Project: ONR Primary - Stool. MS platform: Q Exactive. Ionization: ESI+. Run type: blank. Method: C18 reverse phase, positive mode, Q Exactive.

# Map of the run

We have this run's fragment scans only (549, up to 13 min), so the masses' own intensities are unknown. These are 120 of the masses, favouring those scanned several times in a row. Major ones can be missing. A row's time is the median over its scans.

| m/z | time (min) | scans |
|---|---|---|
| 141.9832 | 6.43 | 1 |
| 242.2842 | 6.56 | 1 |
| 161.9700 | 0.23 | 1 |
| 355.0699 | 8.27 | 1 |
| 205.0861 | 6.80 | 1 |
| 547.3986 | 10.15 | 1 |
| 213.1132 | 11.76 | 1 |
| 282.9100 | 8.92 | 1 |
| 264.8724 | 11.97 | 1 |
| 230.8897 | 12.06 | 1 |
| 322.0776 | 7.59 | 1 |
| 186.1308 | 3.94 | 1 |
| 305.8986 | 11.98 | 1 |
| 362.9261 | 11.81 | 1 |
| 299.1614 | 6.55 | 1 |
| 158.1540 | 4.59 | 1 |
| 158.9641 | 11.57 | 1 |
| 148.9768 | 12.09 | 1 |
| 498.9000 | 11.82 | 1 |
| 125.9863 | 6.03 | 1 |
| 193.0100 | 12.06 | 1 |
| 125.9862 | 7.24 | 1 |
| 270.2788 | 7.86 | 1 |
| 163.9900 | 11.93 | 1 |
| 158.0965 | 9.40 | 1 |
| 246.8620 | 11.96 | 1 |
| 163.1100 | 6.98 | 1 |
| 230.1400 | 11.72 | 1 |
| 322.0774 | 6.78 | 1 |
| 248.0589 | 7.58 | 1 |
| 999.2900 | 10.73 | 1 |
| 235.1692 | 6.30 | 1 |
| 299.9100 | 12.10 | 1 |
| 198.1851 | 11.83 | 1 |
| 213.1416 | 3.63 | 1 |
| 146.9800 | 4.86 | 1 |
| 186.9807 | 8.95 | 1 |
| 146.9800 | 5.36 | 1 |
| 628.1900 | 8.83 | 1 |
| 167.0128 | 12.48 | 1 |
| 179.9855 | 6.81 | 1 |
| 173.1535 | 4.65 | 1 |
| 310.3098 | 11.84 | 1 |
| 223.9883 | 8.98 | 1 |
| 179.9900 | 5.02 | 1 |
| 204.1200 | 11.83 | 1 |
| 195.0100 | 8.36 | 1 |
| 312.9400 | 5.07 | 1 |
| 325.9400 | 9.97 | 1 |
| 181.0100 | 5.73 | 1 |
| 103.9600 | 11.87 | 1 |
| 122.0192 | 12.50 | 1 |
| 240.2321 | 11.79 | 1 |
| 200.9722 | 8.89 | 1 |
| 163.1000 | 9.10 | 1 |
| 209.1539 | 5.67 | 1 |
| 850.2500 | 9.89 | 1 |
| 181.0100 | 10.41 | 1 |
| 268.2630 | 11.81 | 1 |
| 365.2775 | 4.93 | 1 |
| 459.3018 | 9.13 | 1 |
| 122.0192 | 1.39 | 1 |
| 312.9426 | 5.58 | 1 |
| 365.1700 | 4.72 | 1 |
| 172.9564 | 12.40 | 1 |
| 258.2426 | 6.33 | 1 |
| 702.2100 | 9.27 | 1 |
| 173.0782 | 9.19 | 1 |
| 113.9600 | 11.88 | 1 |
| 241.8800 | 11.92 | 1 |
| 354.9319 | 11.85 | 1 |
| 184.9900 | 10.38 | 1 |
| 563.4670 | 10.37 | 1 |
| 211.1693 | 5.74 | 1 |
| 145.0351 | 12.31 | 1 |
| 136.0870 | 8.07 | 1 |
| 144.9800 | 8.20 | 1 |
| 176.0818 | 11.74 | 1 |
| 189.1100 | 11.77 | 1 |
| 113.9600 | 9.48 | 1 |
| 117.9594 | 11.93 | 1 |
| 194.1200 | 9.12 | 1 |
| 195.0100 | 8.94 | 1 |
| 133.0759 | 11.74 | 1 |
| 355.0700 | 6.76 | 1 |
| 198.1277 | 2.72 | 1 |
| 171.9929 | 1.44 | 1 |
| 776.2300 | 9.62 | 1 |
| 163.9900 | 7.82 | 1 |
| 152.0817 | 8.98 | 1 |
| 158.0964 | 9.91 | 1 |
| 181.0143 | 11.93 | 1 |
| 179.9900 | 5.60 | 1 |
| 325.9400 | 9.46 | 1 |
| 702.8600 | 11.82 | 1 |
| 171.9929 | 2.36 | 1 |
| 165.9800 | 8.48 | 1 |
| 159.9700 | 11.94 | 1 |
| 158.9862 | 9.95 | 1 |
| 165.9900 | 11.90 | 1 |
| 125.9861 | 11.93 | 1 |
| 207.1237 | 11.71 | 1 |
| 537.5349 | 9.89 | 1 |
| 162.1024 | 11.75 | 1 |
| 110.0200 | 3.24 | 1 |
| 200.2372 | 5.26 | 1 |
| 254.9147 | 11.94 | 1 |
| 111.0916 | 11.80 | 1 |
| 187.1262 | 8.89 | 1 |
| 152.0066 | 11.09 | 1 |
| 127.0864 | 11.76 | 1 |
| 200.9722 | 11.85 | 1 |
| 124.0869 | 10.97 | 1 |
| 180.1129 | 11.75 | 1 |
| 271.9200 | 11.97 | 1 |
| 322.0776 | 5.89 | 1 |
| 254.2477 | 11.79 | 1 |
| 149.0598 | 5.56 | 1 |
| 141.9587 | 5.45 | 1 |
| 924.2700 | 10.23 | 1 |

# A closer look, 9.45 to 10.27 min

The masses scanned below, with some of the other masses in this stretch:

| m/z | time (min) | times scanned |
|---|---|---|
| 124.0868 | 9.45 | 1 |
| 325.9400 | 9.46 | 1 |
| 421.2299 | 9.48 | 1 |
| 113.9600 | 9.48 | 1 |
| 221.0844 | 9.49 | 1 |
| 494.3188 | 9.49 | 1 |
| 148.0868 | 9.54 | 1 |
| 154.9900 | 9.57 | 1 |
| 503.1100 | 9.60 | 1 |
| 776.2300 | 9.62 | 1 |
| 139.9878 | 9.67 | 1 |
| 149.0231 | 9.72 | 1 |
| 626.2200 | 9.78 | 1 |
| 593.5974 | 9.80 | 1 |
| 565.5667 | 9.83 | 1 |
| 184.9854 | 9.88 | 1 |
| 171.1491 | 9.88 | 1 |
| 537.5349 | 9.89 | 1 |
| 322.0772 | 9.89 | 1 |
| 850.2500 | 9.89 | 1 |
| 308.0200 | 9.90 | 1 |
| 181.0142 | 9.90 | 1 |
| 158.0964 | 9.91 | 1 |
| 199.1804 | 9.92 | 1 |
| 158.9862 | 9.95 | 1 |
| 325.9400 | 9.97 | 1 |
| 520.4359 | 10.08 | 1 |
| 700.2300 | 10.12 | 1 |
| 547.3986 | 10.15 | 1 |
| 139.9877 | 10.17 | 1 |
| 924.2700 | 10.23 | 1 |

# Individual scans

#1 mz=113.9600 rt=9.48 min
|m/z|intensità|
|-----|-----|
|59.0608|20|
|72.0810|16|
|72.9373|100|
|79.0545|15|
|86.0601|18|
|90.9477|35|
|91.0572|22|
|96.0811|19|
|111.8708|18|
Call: Reads as inorganic or metal-containing ion. (p = 0.80)

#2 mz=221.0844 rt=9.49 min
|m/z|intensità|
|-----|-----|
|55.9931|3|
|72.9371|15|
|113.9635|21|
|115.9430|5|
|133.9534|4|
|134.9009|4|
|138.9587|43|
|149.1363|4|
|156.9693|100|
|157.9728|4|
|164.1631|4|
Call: Reads as inorganic or metal-containing ion. (p = 0.80)

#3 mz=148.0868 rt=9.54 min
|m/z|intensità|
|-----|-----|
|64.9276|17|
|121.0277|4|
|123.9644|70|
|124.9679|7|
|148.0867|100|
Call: Tentative composition C8H10N3+. A better scan would help confirm this.

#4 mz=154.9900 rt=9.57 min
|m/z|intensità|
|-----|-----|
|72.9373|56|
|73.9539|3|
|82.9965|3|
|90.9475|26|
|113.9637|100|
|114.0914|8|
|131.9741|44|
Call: Reads as inorganic or metal-containing ion. (p = 0.80)

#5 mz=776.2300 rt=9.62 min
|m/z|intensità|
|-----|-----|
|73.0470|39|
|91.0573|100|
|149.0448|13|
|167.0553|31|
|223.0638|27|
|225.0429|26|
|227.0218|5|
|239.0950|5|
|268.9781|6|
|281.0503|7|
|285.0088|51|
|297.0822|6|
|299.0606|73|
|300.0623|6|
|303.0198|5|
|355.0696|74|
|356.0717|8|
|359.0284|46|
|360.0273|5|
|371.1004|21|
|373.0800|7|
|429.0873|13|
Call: Reads as siloxane background ion. (p = 0.95)

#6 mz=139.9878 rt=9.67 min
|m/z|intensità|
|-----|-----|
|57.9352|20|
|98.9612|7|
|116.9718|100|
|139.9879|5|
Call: Reads as inorganic or metal-containing ion. (p = 0.80)

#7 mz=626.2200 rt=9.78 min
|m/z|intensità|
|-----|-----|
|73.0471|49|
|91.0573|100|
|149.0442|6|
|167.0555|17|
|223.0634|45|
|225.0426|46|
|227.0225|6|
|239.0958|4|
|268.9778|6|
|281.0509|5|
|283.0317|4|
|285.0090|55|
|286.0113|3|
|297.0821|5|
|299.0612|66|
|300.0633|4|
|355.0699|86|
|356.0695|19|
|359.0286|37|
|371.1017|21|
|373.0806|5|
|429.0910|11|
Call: Reads as siloxane background ion. (p = 0.95)

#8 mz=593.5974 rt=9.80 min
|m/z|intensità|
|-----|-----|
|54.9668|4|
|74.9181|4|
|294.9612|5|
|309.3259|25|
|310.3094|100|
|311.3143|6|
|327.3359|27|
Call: [M+H]+ of C38H76N2O2; probably CCCCCCCCCCCCCCCCCC(=O)NCCNC(=O)CCCCCCCCCCCCCCCCC or a near isomer. (p = 0.75). Class: Fatty Acyls.
Assigned peaks:
- 309.3259 = C20H41N2+
- 310.3094 = C20H40NO+
- 327.3359 = C20H43N2O+

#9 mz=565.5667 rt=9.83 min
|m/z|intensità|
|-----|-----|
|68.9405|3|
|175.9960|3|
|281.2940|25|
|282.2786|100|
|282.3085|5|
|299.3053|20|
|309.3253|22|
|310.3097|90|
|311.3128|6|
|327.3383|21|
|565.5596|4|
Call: [M+H]+ of C36H72N2O2; probably N-[2-(hexadecanoylamino)ethyl]octadecanamide, CCCCCCCCCCCCCCCCCC(=O)NCCNC(=O)CCCCCCCCCCCCCCC or a near isomer. (p = 0.73). Class: Fatty Acyls.
Assigned peaks:
- 281.2940 = C18H37N2+
- 282.2786 = C18H36NO+
- 299.3053 = C18H39N2O+
- 309.3253 = C20H41N2+
- 310.3097 = C20H40NO+
- 327.3383 = C20H43N2O+
- 565.5596 = precursor

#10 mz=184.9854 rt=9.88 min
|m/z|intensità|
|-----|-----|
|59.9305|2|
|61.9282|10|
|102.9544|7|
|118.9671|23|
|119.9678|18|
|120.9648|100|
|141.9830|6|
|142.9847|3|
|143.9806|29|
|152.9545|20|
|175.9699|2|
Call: Reads as inorganic or metal-containing ion. (p = 0.80)

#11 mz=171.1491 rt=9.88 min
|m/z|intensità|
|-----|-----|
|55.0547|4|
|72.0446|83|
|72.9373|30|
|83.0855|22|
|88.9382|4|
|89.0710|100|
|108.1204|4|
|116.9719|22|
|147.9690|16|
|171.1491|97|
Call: [M+H]+ of C9H18N2O; best candidate, uncertain: 3-Cyclohexyl-1,1-dimethylurea, CN(C)C(=O)NC1CCCCC1. (p = 0.58).
Structure candidates for C9H18N2O [M+H]+, most likely first:
- 3-Cyclohexyl-1,1-dimethylurea, CN(C)C(=O)NC1CCCCC1: 58%
- other: 42%
Assigned peaks:
- 55.0547 = C4H7+
- 72.0446 = C3H6NO+ loss of C6H13N
- 83.0855 = C6H11+ loss of C3H8N2O
- 89.0710 = C3H9N2O+ loss of C6H10
- 171.1491 = precursor

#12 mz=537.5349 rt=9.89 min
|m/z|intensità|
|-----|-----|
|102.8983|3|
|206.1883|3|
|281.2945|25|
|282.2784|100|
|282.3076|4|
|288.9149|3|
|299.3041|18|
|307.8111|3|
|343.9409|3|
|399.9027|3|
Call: [M+H]+ of C34H68N2O2; probably N-[2-(hexadecanoylamino)ethyl]hexadecanamide, CCCCCCCCCCCCCCCC(=O)NCCNC(=O)CCCCCCCCCCCCCCC or a near isomer. (p = 0.72). Class: Fatty Acyls.
Assigned peaks:
- 281.2945 = C18H37N2+
- 282.2784 = C18H36NO+
- 299.3041 = C18H39N2O+

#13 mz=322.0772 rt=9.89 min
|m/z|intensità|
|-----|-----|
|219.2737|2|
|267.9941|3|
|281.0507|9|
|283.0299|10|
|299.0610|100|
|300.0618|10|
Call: Reads as siloxane background ion. (p = 0.95)

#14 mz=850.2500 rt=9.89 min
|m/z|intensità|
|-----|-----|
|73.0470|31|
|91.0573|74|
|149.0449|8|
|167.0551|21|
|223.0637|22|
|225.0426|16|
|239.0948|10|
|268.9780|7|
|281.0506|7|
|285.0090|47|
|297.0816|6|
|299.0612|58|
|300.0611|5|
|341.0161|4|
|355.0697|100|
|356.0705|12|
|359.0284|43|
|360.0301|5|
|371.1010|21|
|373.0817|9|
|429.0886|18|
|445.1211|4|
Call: Reads as siloxane background ion. (p = 0.95)

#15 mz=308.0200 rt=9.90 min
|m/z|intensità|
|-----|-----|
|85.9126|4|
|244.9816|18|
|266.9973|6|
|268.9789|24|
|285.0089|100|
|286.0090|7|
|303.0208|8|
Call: Reads as siloxane background ion. (p = 0.95)

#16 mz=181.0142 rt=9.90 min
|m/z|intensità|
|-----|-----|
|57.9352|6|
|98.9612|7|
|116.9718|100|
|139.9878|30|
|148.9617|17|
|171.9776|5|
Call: Reads as inorganic or metal-containing ion. (p = 0.80)

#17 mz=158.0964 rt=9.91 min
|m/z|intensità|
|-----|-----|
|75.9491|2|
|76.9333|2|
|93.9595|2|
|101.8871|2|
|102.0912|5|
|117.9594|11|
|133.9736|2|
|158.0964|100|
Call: Reads as inorganic or metal-containing ion. A better scan would help confirm this. (p = 0.78)

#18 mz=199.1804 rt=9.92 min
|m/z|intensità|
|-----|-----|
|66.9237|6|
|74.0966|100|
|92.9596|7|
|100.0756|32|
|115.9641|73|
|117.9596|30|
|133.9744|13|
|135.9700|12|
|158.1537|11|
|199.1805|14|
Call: Likely formula C11H22N2O ([M+H]+, ion C11H23N2O+). (p = 0.75). Class: Organic carbonic acids and derivatives.
Structure candidates for C11H22N2O [M+H]+, most likely first:
- 3-cyclohexyl-1,1-diethylurea, CCN(CC)C(=O)NC1CCCCC1: 46%
- other: 54%
Assigned peaks:
- 74.0966 = C4H12N+
- 100.0756 = C5H10NO+ loss of C6H13N
- 158.1537 = C9H20NO+ loss of C2H3N
- 199.1805 = precursor

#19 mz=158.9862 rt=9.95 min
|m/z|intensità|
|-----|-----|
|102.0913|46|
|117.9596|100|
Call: Reads as inorganic or metal-containing ion. A better scan would help confirm this. (p = 0.77)

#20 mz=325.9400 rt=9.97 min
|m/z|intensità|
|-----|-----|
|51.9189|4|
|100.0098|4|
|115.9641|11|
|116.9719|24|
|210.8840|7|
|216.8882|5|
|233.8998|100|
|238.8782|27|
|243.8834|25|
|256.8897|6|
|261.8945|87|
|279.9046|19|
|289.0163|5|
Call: Reads as inorganic or metal-containing ion. (p = 0.80)

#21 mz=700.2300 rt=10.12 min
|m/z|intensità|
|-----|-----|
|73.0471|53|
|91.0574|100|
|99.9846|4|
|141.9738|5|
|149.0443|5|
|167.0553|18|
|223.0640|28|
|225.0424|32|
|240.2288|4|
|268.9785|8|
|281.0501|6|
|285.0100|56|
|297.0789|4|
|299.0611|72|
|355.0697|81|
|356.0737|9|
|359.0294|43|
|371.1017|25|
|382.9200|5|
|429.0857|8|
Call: Reads as siloxane background ion. (p = 0.95)

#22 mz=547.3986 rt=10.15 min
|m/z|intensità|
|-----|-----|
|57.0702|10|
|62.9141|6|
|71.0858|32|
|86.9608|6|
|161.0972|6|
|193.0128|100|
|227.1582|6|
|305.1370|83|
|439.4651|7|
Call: Likely formula C33H54O6 ([M+H]+, ion C33H55O6+). (p = 0.98). Class: Benzene and substituted derivatives.
Assigned peaks:
- 57.0702 = C4H9+
- 71.0858 = C5H11+
- 193.0128 = C9H5O5+
- 305.1370 = C17H21O5+

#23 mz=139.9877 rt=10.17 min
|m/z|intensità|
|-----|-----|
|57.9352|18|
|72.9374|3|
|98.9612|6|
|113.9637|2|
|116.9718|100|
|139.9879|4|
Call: Reads as inorganic or metal-containing ion. (p = 0.80)

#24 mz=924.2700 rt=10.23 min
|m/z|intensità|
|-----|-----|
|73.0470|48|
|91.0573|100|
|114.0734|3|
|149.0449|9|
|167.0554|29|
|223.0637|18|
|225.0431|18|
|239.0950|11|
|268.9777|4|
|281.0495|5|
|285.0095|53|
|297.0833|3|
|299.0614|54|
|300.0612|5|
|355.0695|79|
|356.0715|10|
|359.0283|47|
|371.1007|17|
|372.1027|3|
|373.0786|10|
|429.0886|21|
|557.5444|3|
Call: Reads as siloxane background ion. (p = 0.95)

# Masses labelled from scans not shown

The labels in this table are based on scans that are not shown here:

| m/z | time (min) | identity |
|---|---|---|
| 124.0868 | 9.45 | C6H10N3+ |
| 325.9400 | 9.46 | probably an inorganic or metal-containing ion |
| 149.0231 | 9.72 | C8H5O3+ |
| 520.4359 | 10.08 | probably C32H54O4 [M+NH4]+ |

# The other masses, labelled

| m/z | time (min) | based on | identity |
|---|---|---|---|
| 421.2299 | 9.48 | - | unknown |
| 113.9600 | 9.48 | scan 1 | probably an inorganic or metal-containing ion |
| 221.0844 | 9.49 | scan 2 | probably an inorganic or metal-containing ion |
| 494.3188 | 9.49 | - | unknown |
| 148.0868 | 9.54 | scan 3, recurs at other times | tentatively C8H10N3+ (perhaps background, or a peak's tail) |
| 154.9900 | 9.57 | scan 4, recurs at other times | probably an inorganic or metal-containing ion (perhaps background, or a peak's tail) |
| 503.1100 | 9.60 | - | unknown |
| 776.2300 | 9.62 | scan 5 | probably a siloxane background ion |
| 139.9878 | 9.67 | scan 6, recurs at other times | probably an inorganic or metal-containing ion (perhaps background, or a peak's tail) |
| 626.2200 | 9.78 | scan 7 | probably a siloxane background ion |
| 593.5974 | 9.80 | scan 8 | likely CCCCCCCCCCCCCCCCCC(=O)NCCNC(=O)CCCCCCCCCCCCCCCCC or an isomer, C38H76N2O2 [M+H]+, usually a lab contaminant |
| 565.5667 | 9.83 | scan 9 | likely N-[2-(hexadecanoylamino)ethyl]octadecanamide or an isomer, C36H72N2O2 [M+H]+, usually a lab contaminant |
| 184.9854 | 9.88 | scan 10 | probably an inorganic or metal-containing ion |
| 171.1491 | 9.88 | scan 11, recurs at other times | tentatively 3-Cyclohexyl-1,1-dimethylurea, C9H18N2O [M+H]+ (perhaps background, or a peak's tail) |
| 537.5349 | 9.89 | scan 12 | likely N-[2-(hexadecanoylamino)ethyl]hexadecanamide or an isomer, C34H68N2O2 [M+H]+, usually a lab contaminant |
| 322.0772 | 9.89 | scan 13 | probably a siloxane background ion |
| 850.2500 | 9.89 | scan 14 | probably a siloxane background ion |
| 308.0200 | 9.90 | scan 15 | probably a siloxane background ion |
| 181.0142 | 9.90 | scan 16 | probably an inorganic or metal-containing ion |
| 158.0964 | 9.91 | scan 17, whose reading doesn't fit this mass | unknown |
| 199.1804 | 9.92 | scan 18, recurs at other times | probably C11H22N2O [M+H]+ (perhaps background, or a peak's tail) |
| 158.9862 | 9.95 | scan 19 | probably an inorganic or metal-containing ion |
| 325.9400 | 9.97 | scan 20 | probably an inorganic or metal-containing ion |
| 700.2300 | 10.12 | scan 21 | probably a siloxane background ion |
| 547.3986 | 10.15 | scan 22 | probably C33H54O6 [M+H]+ |
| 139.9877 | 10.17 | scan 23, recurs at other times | probably an inorganic or metal-containing ion (perhaps background, or a peak's tail) |
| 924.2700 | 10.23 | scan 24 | probably a siloxane background ion |